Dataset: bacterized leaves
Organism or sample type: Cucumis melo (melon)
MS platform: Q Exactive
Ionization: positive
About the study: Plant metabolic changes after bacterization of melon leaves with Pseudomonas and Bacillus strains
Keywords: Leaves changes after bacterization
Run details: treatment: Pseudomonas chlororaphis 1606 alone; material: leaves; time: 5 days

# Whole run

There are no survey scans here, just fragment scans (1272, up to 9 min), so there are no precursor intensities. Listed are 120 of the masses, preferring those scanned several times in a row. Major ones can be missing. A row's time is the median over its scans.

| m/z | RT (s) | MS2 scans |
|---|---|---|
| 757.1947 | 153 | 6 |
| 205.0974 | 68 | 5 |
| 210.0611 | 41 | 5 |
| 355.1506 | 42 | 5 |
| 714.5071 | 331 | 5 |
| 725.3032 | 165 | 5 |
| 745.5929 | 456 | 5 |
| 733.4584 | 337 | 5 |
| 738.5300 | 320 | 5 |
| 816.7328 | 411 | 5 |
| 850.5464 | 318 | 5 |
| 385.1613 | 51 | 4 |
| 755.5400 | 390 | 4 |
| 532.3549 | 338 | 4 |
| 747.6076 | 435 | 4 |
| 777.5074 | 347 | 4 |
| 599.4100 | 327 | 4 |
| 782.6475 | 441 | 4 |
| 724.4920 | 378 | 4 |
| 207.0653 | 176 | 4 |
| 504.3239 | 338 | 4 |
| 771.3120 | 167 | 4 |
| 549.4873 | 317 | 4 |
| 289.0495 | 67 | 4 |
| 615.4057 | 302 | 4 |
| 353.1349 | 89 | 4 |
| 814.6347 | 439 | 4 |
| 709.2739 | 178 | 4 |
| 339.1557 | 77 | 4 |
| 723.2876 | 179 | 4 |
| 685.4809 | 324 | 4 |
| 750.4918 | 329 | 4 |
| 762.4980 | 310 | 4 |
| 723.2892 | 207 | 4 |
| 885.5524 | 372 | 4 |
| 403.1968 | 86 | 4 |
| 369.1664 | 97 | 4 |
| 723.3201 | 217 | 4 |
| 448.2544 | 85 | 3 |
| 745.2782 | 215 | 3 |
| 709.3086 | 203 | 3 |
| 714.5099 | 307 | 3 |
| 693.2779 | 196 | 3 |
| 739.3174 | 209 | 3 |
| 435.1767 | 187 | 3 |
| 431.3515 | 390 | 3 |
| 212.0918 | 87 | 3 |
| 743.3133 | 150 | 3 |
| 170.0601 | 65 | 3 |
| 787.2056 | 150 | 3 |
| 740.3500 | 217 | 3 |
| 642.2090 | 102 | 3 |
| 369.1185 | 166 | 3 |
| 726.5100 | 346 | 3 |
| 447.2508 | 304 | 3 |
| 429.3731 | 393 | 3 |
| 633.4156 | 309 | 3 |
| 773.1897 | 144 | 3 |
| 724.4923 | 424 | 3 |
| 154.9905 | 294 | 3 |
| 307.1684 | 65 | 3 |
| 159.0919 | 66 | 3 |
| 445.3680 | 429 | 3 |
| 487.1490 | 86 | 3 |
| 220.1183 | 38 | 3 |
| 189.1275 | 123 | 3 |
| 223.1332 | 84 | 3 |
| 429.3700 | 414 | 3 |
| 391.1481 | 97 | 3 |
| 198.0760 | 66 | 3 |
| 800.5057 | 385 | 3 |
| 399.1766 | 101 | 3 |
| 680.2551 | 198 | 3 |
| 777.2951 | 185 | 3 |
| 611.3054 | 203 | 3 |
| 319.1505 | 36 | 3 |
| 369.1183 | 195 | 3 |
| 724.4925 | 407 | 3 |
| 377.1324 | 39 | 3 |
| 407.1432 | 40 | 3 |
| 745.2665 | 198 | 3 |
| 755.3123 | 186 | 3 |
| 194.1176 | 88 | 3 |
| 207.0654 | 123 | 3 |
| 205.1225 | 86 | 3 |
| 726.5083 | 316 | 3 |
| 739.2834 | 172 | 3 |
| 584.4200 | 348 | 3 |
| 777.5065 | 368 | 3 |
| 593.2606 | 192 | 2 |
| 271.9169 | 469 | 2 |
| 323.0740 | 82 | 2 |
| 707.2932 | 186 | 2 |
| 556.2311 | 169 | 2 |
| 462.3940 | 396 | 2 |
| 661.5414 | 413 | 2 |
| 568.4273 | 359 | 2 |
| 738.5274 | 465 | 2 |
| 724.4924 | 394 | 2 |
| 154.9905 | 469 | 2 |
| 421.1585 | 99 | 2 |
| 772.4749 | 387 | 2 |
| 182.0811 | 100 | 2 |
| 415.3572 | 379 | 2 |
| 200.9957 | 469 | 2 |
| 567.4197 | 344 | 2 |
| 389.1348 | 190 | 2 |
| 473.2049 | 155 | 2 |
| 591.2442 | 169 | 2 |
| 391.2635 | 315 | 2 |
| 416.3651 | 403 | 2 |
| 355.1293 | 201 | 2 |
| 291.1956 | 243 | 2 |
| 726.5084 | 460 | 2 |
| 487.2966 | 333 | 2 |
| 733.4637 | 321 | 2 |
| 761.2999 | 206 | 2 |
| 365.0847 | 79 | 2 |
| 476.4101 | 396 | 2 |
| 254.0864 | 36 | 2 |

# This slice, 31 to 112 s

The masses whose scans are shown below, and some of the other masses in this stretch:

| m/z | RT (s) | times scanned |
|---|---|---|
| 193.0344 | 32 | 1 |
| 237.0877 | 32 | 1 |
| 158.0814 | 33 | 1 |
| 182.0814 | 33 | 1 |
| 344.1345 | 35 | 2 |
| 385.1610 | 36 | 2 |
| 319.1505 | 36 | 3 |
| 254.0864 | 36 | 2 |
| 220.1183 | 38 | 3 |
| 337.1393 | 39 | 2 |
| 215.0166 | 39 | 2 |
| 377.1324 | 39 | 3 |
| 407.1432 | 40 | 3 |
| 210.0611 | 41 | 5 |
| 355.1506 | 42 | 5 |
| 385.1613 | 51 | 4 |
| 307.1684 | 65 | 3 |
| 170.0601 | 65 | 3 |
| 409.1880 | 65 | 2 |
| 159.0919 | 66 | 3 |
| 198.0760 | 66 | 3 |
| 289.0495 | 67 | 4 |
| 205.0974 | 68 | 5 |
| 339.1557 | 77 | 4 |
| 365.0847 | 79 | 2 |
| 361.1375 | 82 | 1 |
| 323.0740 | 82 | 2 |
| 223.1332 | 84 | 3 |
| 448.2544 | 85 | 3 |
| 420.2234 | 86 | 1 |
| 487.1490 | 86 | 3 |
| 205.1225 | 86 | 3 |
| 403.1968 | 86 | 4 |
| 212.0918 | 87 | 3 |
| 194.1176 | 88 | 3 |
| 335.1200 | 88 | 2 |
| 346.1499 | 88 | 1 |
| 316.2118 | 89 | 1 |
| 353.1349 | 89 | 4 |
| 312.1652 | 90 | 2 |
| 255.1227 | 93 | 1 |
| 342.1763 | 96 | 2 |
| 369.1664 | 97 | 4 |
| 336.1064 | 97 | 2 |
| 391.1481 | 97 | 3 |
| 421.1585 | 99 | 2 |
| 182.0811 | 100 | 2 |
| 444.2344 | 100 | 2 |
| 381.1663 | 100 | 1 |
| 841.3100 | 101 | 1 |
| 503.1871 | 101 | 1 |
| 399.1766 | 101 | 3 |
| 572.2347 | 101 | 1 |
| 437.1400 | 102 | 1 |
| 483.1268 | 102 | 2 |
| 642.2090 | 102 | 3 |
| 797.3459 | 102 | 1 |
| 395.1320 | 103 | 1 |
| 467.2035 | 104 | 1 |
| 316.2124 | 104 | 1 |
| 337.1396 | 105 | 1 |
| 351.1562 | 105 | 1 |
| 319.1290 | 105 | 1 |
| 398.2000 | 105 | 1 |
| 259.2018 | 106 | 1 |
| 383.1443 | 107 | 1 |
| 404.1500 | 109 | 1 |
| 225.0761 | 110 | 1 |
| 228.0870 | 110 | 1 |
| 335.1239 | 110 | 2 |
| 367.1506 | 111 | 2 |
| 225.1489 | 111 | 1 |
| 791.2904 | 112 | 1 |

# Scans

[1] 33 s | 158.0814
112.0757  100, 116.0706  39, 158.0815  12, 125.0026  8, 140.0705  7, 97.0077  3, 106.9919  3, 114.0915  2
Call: Ion formula C7H12NO3+; adduct and structure open. Confidence 1.00.
Peak assignments: 158.0815 C7H12NO3+ precursor; 140.0705 C7H10NO2+ loss of H2O; 116.0706 C5H10NO2+ loss of C2H2O; 112.0757 C6H10NO+ loss of CH2O2

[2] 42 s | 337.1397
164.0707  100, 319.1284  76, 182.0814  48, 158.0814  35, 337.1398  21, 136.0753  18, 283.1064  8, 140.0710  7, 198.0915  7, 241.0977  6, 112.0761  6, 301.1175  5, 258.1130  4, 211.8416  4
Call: Ion formula C16H21N2O6+; adduct and structure open. Confidence 0.93.
Peak assignments: 337.1398 C16H21N2O6+ precursor; 319.1284 C16H19N2O5+ loss of H2O; 301.1175 C16H17N2O4+ loss of 2 H2O; 258.1130 C15H16NO3+ loss of CH5NO3; 241.0977 C14H13N2O2+; 198.0915 C13H12NO+; 182.0814 C9H12NO3+; 164.0707 C9H10NO2+; 158.0814 C7H12NO3+; 140.0710 C7H10NO2+; 136.0753 C8H10NO+; 112.0761 C6H10NO+

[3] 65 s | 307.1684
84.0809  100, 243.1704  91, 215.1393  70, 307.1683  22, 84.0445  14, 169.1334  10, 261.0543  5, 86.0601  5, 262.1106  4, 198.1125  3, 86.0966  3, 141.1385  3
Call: Candidate ion formulas, none certain: C13H27N2O4S+, score 0.71. The first would be C13H26N2O4S as [M+H]+. Under C13H27N2O4S+: fragment formulas: 262.1106 C11H20NO4S+, 243.1704 C12H23N2O3+, 215.1393 C10H19N2O3+, 169.1334 C9H17N2O+, 86.0601 C4H8NO+, 84.0809 C5H10N+, 84.0445 C4H6NO+.

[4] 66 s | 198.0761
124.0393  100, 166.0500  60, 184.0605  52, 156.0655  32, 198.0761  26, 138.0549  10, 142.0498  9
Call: Ion formula C9H12NO4+; adduct and structure open. Confidence 1.00.
Peak assignments: 198.0761 C9H12NO4+ precursor; 184.0605 C8H10NO4+ loss of CH2; 166.0500 C8H8NO3+ loss of CH4O; 156.0655 C7H10NO3+ loss of C2H2O; 142.0498 C6H8NO3+ loss of C3H4O; 138.0549 C7H8NO2+ loss of C2H4O2; 124.0393 C6H6NO2+ loss of C3H6O2

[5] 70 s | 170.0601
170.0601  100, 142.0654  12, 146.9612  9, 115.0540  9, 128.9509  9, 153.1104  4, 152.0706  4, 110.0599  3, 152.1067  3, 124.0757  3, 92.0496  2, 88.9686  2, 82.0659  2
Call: Ion formula C11H8NO+; adduct and structure open.

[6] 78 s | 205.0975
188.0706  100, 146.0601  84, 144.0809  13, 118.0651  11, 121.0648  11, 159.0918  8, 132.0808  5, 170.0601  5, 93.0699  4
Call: Putatively Tryptophan (C11H12N2O2, [M+H]+): c12ccccc1c(CC(N)C(=O)O)c[nH]2 Alternative with the same formula: O=C(O)CNCc1c[nH]c2ccccc12.
Peak assignments: 188.0706 C11H10NO2+ loss of NH3; 170.0601 C11H8NO+ loss of H2O + NH3; 159.0918 C10H11N2+ loss of CH2O2; 146.0601 C9H8NO+ loss of C2H5NO; 144.0809 C10H10N+ loss of CH3NO2; 132.0808 C9H10N+ loss of C2H3NO2; 118.0651 C8H8N+ loss of C3H5NO2

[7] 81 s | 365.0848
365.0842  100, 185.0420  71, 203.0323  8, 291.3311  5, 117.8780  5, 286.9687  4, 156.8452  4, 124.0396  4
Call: Ion formula probably C15H18NaO9+. Confidence 0.82.
Structure candidates for C15H18O9 [M+Na]+, most likely first: Caffeic acid 3-glucoside, O=C(O)C=Cc1ccc(O)c(OC2OC(CO)C(O)C(O)C2O)c1, p=0.12; O=C(O)C(=Cc1ccc(O)cc1)OC1OC(CO)C(O)C(O)C1O, p=0.03; none of these, p=0.85
Peak assignments: 365.0842 C15H18NaO9+ precursor; 203.0323 C9H8NaO4+; 185.0420 C6H10NaO5+

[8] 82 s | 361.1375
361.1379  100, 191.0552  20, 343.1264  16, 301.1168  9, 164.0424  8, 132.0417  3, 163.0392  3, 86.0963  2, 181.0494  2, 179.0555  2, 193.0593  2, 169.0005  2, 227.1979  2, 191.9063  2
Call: Ion formula probably C16H22N2NaO6+. Confidence 0.51.
Peak assignments: 361.1379 C16H22N2NaO6+ precursor; 343.1264 C16H20N2NaO5+ loss of H2O; 301.1168 C14H18N2NaO4+ loss of C2H4O2; 191.0552 C7H11O6+; 181.0494 C9H9O4+; 179.0555 C6H11O6+; 163.0392 C9H7O3+; 132.0417 C6H7NNaO+; 86.0963 C5H12N+

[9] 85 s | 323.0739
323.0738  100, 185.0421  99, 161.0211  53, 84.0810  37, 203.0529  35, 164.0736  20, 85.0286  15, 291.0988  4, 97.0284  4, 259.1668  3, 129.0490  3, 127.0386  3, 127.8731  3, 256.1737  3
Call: Losses from the precursor: C6H10O5 to 161.0211. Small ions: 85.0286 C4H5O2+, 84.0810 C5H10N+. Commonly read as 84.0810 (lysine or pipecolate immonium), though other structures fit.

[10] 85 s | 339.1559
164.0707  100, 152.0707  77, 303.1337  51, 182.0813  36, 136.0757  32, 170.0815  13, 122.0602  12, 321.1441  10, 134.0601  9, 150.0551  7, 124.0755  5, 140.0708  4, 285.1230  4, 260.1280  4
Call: Ion formula C16H23N2O6+; adduct and structure open. Confidence 0.93.
Peak assignments: 321.1441 C16H21N2O5+ loss of H2O; 303.1337 C16H19N2O4+ loss of 2 H2O; 182.0813 C9H12NO3+; 170.0815 C8H12NO3+; 164.0707 C9H10NO2+; 152.0707 C8H10NO2+; 150.0551 C8H8NO2+; 140.0708 C7H10NO2+; 136.0757 C8H10NO+; 134.0601 C8H8NO+; 124.0755 C7H10NO+; 122.0602 C7H8NO+

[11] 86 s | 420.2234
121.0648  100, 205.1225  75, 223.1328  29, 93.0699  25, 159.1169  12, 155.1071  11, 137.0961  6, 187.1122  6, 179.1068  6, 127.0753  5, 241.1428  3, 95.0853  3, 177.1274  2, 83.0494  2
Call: Likely formula C19H30O9 ([M+NH4]+, ion C19H34NO9+). Confidence 0.97.
Peak assignments: 223.1328 C13H19O3+; 205.1225 C13H17O2+; 187.1122 C13H15O+; 179.1068 C11H15O2+; 159.1169 C12H15+; 155.1071 C9H15O2+; 137.0961 C9H13O+; 127.0753 C7H11O2+; 121.0648 C8H9O+; 93.0699 C7H9+

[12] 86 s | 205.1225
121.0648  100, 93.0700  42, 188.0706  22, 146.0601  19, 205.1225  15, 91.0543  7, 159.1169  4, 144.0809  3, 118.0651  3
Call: Ion formula C13H17O2+; adduct and structure open. This scan alone may not settle the call. Confidence 0.98.
Peak assignments: 205.1225 C13H17O2+ precursor; 159.1169 C12H15+ loss of CH2O2; 121.0648 C8H9O+ loss of C5H8O; 93.0700 C7H9+; 91.0543 C7H7+

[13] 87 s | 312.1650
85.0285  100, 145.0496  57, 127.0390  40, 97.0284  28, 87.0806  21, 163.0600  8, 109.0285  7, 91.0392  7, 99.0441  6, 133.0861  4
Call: Likely formula C12H22O8 ([M+NH4]+, ion C12H26NO8+). Confidence 1.00.
Peak assignments: 163.0600 C6H11O5+; 145.0496 C6H9O4+; 133.0861 C6H13O3+; 127.0390 C6H7O3+; 109.0285 C6H5O2+; 99.0441 C5H7O2+; 97.0284 C5H5O2+; 91.0392 C3H7O3+; 87.0806 C5H11O+; 85.0285 C4H5O2+

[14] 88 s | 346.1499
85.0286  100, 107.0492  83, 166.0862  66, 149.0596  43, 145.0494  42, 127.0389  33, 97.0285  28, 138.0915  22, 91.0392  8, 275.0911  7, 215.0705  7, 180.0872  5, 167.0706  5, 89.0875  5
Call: Ion formula C15H24NO8+; adduct and structure open. Confidence 1.00.
Peak assignments: 275.0911 C15H15O5+; 215.0705 C13H11O3+; 180.0872 C6H14NO5+; 167.0706 C9H11O3+; 166.0862 C9H12NO2+; 149.0596 C9H9O2+; 145.0494 C6H9O4+; 127.0389 C6H7O3+; 107.0492 C7H7O+; 97.0285 C5H5O2+; 91.0392 C3H7O3+; 85.0286 C4H5O2+

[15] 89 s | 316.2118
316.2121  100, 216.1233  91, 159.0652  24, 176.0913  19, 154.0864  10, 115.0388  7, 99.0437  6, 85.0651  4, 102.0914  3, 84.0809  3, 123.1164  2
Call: Tentatively COC(=O)CCC(=O)OCCN1C(C)(C)CC(O)CC1(C)C (C16H29NO5, [M+H]+). Confidence 0.65.
Structure candidates for C16H29NO5 [M+H]+, most likely first: COC(=O)CCC(=O)OCCN1C(C)(C)CC(O)CC1(C)C, p=0.65; C=C(CC(=O)OC)OOCCN1C(C)(C)CC(O)CC1(C)C, p=0.06; COC(=O)CCC(=O)OCCN1C(C)(C)CCC(O)C1(C)C, p=0.03; none of these, p=0.26
Peak assignments: 316.2121 C16H30NO5+ precursor; 216.1233 C10H18NO4+; 176.0913 C7H14NO4+; 159.0652 C7H11O4+; 154.0864 C8H12NO2+; 115.0388 C5H7O3+; 99.0437 C5H7O2+

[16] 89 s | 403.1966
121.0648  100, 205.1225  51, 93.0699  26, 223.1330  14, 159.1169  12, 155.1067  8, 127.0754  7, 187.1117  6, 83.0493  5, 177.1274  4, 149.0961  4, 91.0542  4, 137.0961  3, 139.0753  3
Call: Elutes with scan 11, and the two masses fit one molecule, C19H30O9, as [M+NH4]+ there and [M+H]+ here. That would make the ion C19H31O9+.
Peak assignments: 223.1330 C13H19O3+; 205.1225 C13H17O2+; 187.1117 C13H15O+; 159.1169 C12H15+; 155.1067 C9H15O2+; 127.0754 C7H11O2+; 121.0648 C8H9O+; 93.0699 C7H9+; 83.0493 C5H7O+

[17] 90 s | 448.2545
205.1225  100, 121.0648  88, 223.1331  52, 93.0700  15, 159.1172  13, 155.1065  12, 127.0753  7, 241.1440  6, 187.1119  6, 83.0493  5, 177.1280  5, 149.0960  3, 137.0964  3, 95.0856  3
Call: Ion formula probably C21H38NO9+. Confidence 0.60.
Peak assignments: 241.1440 C13H21O4+; 223.1331 C13H19O3+; 205.1225 C13H17O2+; 187.1119 C13H15O+; 177.1280 C12H17O+; 159.1172 C12H15+; 155.1065 C9H15O2+; 127.0753 C7H11O2+; 121.0648 C8H9O+; 93.0700 C7H9+; 83.0493 C5H7O+

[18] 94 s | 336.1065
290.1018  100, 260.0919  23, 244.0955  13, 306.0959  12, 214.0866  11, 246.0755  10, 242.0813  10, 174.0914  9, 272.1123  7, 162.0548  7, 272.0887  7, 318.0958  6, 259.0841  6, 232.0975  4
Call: Likely formula C16H17NO7 ([M+H]+, ion C16H18NO7+). Confidence 0.71.
Structure candidates for C16H17NO7 [M+H]+, most likely first: Salfredin A7, CC(C(=O)O)C1Cc2c(cc3c(c2O)CN(C(C)C(=O)O)C3=O)O1, p=0.13; CCN1C(=O)c2c(cc3c(c2O)OCO3)C2=CC(O)C(O)C(O)C21, p=0.03; none of these, p=0.84
Peak assignments: 290.1018 C15H16NO5+ loss of CH2O2; 260.0919 C14H14NO4+ loss of C2H4O3; 246.0755 C13H12NO4+ loss of C3H6O3; 242.0813 C14H12NO3+ loss of C2H6O4; 214.0866 C13H12NO2+; 174.0914 C11H12NO+; 162.0548 C9H8NO2+

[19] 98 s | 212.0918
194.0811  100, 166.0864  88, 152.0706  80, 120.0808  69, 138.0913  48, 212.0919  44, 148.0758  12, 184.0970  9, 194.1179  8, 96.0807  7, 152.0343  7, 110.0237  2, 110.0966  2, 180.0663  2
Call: Ion formula C10H14NO4+; adduct and structure open. Confidence 1.00.
Peak assignments: 212.0919 C10H14NO4+ precursor; 194.0811 C10H12NO3+ loss of H2O; 184.0970 C9H14NO3+ loss of CO; 166.0864 C9H12NO2+ loss of CH2O2; 152.0706 C8H10NO2+ loss of C2H4O2; 152.0343 C7H6NO3+ loss of C3H8O; 148.0758 C9H10NO+ loss of CH2O2 + H2O; 138.0913 C8H12NO+ loss of C2H2O3; 120.0808 C8H10N+ loss of C2H4O4; 96.0807 C6H10N+

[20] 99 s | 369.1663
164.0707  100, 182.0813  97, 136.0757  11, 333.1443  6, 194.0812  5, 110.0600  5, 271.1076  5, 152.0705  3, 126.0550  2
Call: Ion formula probably C17H25N2O7+. This ion alone may not settle the call. Confidence 0.77.
Peak assignments: 333.1443 C17H21N2O5+ loss of 2 H2O; 271.1076 C15H15N2O3+; 194.0812 C10H12NO3+; 182.0813 C9H12NO3+; 164.0707 C9H10NO2+; 136.0757 C8H10NO+; 110.0600 C6H8NO+

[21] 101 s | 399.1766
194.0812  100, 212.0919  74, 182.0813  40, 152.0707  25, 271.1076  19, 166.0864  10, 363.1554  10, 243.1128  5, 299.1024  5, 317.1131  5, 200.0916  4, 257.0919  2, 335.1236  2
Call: Ion formula probably C18H27N2O8+. Confidence 0.84.
Peak assignments: 363.1554 C18H23N2O6+ loss of 2 H2O; 317.1131 C16H17N2O5+; 299.1024 C16H15N2O4+; 271.1076 C15H15N2O3+; 212.0919 C10H14NO4+; 194.0812 C10H12NO3+; 182.0813 C9H12NO3+; 166.0864 C9H12NO2+; 152.0707 C8H10NO2+

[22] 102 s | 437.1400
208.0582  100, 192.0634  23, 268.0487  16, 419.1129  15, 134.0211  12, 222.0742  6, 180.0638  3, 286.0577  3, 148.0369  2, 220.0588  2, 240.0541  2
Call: Unassigned.

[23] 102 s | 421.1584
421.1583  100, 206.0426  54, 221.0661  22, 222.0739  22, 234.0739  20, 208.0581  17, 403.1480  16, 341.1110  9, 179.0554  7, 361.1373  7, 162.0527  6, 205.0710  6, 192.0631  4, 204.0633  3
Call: Ion formula probably C18H26N2NaO8+. Confidence 0.60.
Peak assignments: 421.1583 C18H26N2NaO8+ precursor; 403.1480 C18H24N2NaO7+ loss of H2O; 361.1373 C16H22N2NaO6+ loss of C2H4O2; 234.0739 C10H13NNaO4+; 222.0739 C9H13NNaO4+; 221.0661 C8H13O7+; 208.0581 C8H11NNaO4+; 206.0426 C8H9NNaO4+; 205.0710 C8H13O6+; 204.0633 C9H11NNaO3+; 192.0631 C8H11NNaO3+; 179.0554 C6H11O6+; 162.0527 C7H9NNaO2+

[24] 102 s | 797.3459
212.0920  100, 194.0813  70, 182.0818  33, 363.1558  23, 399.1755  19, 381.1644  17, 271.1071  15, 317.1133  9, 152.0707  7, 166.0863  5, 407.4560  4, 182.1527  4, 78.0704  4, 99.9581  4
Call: Ion formula probably C36H53N4O16+. Confidence 0.51.
Peak assignments: 363.1558 C18H23N2O6+; 317.1133 C16H17N2O5+; 271.1071 C15H15N2O3+; 212.0920 C10H14NO4+; 194.0813 C10H12NO3+; 182.0818 C9H12NO3+; 166.0863 C9H12NO2+; 152.0707 C8H10NO2+

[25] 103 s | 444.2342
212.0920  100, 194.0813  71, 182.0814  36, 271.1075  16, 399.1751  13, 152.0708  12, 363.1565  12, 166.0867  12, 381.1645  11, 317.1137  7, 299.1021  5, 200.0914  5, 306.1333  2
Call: Losses from the precursor: C2H7N to 399.1751. Small ions: 166.0867 C9H12NO2+, 152.0708 C8H10NO2+. Candidate ion formulas, none certain: C20H34N3O8+, score 0.26.

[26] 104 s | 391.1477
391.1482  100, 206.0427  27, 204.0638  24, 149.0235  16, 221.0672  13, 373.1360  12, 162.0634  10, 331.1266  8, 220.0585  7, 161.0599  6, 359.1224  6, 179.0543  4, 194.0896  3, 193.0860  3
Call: Losses from the precursor: H2O to 373.1360, CH4O to 359.1224, C2H4O2 to 331.1266.

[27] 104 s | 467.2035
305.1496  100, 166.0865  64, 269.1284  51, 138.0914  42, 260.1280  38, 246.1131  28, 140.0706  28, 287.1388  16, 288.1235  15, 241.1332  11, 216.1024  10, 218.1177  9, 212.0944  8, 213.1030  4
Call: Ion formula probably C22H31N2O9+. Confidence 0.62.
Peak assignments: 305.1496 C16H21N2O4+; 288.1235 C16H18NO4+; 287.1388 C16H19N2O3+; 269.1284 C16H17N2O2+; 260.1280 C15H18NO3+; 246.1131 C14H16NO3+; 241.1332 C15H17N2O+; 218.1177 C13H16NO2+; 216.1024 C13H14NO2+; 213.1030 C13H13N2O+; 166.0865 C9H12NO2+; 140.0706 C7H10NO2+; 138.0914 C8H12NO+

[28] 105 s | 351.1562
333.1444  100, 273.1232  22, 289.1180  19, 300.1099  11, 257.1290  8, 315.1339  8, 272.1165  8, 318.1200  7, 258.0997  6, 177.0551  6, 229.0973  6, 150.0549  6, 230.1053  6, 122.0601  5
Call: Likely formula C17H22N2O6 ([M+H]+, ion C17H23N2O6+). Confidence 0.94.
Peak assignments: 333.1444 C17H21N2O5+ loss of H2O; 315.1339 C17H19N2O4+ loss of 2 H2O; 300.1099 C16H16N2O4+•; 289.1180 C15H17N2O4+ loss of C2H6O2; 273.1232 C15H17N2O3+ loss of C2H6O3; 257.1290 C15H17N2O2+ loss of C2H6O4; 229.0973 C13H13N2O2+; 177.0551 C10H9O3+; 150.0549 C8H8NO2+; 122.0601 C7H8NO+

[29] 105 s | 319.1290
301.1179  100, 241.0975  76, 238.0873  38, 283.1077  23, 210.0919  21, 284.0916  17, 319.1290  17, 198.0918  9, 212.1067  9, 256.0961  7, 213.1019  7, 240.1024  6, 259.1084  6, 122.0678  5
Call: Ion formula probably C16H19N2O5+. This ion alone may not settle the call. Confidence 0.73.
Peak assignments: 319.1290 C16H19N2O5+ precursor; 301.1179 C16H17N2O4+ loss of H2O; 284.0916 C16H14NO4+ loss of H2O + NH3; 283.1077 C16H15N2O3+ loss of 2 H2O; 259.1084 C14H15N2O3+ loss of C2H4O2; 256.0961 C15H14NO3+ loss of CH5NO2; 241.0975 C14H13N2O2+ loss of C2H6O3; 240.1024 C15H14NO2+ loss of CH5NO3; 238.0873 C15H12NO2+; 213.1019 C13H13N2O+; 212.1067 C14H14NO+; 210.0919 C14H12NO+; 198.0918 C13H12NO+

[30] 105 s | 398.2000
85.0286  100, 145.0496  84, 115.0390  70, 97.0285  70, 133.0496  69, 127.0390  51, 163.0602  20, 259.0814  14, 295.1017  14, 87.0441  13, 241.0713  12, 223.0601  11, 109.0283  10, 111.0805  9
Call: Tentatively C=C(C)CCOC1OC(COC2OCC(O)C(O)C2O)C(O)C(O)C1O or a related isomer (C16H28O10, [M+NH4]+). Confidence 0.52. Class: Fatty Acyls.
Structure candidates for C16H28O10 [M+NH4]+, most likely first: C=C(C)CCOC1OC(COC2OCC(O)C(O)C2O)C(O)C(O)C1O, p=0.08; C=C(C)CCOC1OC(COC2OC(CO)C(O)C2O)C(O)C(O)C1O, p=0.05; CCC=CCOC1OC(COC2OCC(O)C(O)C2O)C(O)C(O)C1O, p=0.05; none of these, p=0.82
Peak assignments: 295.1017 C11H19O9+; 163.0602 C6H11O5+; 145.0496 C6H9O4+; 133.0496 C5H9O4+; 127.0390 C6H7O3+; 115.0390 C5H7O3+; 111.0805 C7H11O+; 109.0283 C6H5O2+; 97.0285 C5H5O2+; 87.0441 C4H7O2+; 85.0286 C4H5O2+

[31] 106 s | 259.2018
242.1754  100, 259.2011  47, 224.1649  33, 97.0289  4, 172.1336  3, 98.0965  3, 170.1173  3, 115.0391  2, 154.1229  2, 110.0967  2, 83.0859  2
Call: Ion formula C13H27N2O3+; adduct and structure open. Confidence 0.99.
Structure candidates for C13H26N2O3 [M+H]+, most likely first: NCCCCNC(=O)CCCCCCCC(=O)O (in silico), p=0.09; 9,13-diamino-8-oxotridecanoic acid, NCCCCC(N)C(=O)CCCCCCC(=O)O, p=0.05; none of these, p=0.86
Peak assignments: 259.2011 C13H27N2O3+ precursor; 242.1754 C13H24NO3+ loss of NH3; 224.1649 C13H22NO2+ loss of H2O + NH3

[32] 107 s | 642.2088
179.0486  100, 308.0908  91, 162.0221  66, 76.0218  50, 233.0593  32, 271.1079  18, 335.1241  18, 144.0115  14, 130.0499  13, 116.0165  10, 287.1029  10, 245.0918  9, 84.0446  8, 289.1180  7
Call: Ion formula probably C26H36N5O12S+. Confidence 0.62.
Peak assignments: 162.0221 C5H8NO3S+; 144.0115 C5H6NO2S+; 130.0499 C5H8NO3+; 116.0165 C4H6NOS+; 84.0446 C4H6NO+; 76.0218 C2H6NS+

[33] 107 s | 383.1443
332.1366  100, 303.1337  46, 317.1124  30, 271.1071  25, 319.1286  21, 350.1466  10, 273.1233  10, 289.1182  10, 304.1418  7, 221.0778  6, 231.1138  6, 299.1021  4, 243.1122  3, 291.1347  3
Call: Losses from the precursor: CH2O2 + H2O to 319.1286. Candidate ion formulas, none certain: C17H23N2O8+, score 0.27; C13H29NaO9P+, score 0.18.

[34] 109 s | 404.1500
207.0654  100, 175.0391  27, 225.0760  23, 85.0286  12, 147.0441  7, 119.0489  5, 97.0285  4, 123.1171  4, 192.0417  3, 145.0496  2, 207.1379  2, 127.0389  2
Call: Candidate ion formulas, none certain: C24H22NO5+, score 0.86. Under C24H22NO5+: assigned ions: 225.0760 C11H13O5+, 207.0654 C11H11O4+, 175.0391 C10H7O3+, 147.0441 C9H7O2+, 119.0489 C8H7O+, 85.0286 C4H5O2+.

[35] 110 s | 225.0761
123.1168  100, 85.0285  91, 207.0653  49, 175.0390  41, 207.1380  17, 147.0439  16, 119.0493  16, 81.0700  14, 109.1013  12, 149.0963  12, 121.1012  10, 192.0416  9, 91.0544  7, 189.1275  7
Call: Likely Sinapic acid, COc1cc(C=CC(=O)O)cc(OC)c1O (C11H12O5, [M+H]+). Confidence 0.78. Class: Cinnamic acids and derivatives.
Structure candidates for C11H12O5 [M+H]+, most likely first: Sinapic acid, COc1cc(C=CC(=O)O)cc(OC)c1O, p=0.78; none of these, p=0.22
Peak assignments: 207.0653 C11H11O4+ loss of H2O; 175.0390 C10H7O3+; 147.0439 C9H7O2+ coumaroyl acylium; 119.0493 C8H7O+; 109.1013 C8H13+; 91.0544 C7H7+ benzyl/tropylium; 85.0285 C4H5O2+; 81.0700 C6H9+

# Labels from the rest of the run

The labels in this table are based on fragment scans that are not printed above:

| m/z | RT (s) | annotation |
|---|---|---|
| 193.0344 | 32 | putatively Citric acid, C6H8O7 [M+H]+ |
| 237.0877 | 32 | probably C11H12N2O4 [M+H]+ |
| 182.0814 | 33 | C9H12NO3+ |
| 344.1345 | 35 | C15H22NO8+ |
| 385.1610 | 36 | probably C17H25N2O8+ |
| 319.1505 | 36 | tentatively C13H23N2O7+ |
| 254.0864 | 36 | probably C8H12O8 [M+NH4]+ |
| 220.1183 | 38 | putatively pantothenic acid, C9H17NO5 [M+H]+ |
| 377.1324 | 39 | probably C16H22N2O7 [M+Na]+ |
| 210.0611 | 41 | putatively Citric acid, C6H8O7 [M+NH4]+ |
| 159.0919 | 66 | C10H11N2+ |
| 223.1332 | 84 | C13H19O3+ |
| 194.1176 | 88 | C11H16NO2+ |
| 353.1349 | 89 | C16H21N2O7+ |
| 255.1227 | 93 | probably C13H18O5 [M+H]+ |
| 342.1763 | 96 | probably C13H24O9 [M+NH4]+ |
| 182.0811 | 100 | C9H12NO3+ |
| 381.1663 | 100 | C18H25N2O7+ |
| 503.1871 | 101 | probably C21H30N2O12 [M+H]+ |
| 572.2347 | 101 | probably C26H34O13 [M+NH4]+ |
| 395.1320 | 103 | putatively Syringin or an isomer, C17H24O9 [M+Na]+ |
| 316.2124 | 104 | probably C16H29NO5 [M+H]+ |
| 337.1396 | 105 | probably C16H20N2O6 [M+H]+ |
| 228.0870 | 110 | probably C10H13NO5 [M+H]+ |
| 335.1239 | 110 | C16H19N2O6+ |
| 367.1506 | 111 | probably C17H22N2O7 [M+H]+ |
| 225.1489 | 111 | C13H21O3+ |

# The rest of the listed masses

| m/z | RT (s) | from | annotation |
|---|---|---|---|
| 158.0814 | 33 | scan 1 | C7H12NO3+ |
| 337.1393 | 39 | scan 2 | C16H21N2O6+ |
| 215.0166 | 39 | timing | probably [M+Na]+ of the molecule that gives 210.0611 (putatively Citric acid) |
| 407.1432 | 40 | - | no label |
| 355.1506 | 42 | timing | probably [M+H]+ of the molecule that gives 377.1324 (C16H22N2O7) |
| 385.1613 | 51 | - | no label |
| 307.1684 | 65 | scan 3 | no label |
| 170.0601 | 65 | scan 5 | probably C11H8NO+ |
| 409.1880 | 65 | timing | probably [2M+H]+ of the molecule that gives 205.0974 (putatively Tryptophan or an isomer) |
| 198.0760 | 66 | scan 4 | C9H12NO4+ |
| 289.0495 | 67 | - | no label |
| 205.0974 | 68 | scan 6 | putatively Tryptophan or an isomer, C11H12N2O2 [M+H]+ |
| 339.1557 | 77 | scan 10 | C16H23N2O6+ |
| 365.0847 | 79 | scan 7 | tentatively C15H18NaO9+ |
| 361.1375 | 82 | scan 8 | tentatively C16H22N2NaO6+ |
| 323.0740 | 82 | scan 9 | no label |
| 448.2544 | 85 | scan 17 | tentatively C21H38NO9+ |
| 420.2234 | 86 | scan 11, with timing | probably [M+NH4]+ of the molecule that gives 403.1968 (C19H30O9) |
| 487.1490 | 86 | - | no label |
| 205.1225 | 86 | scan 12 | probably C13H17O2+ |
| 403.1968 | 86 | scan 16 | probably C19H30O9 [M+H]+ |
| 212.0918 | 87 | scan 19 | C10H14NO4+ |
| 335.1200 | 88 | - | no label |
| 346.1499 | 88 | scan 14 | C15H24NO8+ |
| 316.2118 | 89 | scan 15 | tentatively COC(=O)CCC(=O)OCCN1C(C)(C)CC(O)CC1(C)C, C16H29NO5 [M+H]+, usually a lab contaminant |
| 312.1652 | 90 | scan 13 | probably C12H22O8 [M+NH4]+ |
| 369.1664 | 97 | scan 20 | tentatively C17H25N2O7+ |
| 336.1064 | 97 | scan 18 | probably C16H17NO7 [M+H]+ |
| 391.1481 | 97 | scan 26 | no label |
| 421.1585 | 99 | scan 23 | tentatively C18H26N2NaO8+ |
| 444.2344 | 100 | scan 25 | no label |
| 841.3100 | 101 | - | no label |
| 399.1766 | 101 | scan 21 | tentatively C18H27N2O8+ |
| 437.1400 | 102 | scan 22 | no label |
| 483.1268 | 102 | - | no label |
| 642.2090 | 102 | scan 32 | tentatively C26H36N5O12S+ |
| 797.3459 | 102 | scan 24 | tentatively C36H53N4O16+ |
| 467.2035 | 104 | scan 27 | tentatively C22H31N2O9+ |
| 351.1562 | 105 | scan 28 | probably C17H22N2O6 [M+H]+ |
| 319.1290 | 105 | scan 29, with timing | probably [M+H-H2O]+ of the molecule that gives 337.1396 (C16H20N2O6) |
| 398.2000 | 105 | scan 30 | tentatively C=C(C)CCOC1OC(COC2OCC(O)C(O)C2O)C(O)C(O)C1O or an isomer, C16H28O10 [M+NH4]+ |
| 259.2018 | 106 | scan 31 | C13H27N2O3+ |
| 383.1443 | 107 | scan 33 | no label |
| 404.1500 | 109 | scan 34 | no label |
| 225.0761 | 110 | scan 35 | likely Sinapic acid, C11H12O5 [M+H]+ |
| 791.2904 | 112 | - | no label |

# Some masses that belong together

- At 39 s, 2 masses probably come from one molecule, C16H22N2O7: 377.1324 [M+Na]+ and 355.1506 [M+H]+.
- At 41 s, 2 masses probably come from one molecule, putatively Citric acid (C6H8O7): 210.0611 [M+NH4]+ and 215.0166 [M+Na]+.
- At 68 s, 2 masses probably come from one molecule, putatively Tryptophan or an isomer (C11H12N2O2): 205.0974 [M+H]+ and 409.1880 [2M+H]+.
- At 86 s, 2 masses probably come from one molecule, C19H30O9: 403.1968 [M+H]+ and 420.2234 [M+NH4]+.
- At 105 s, 2 masses probably come from one molecule, C16H20N2O6: 337.1396 [M+H]+ and 319.1290 [M+H-H2O]+.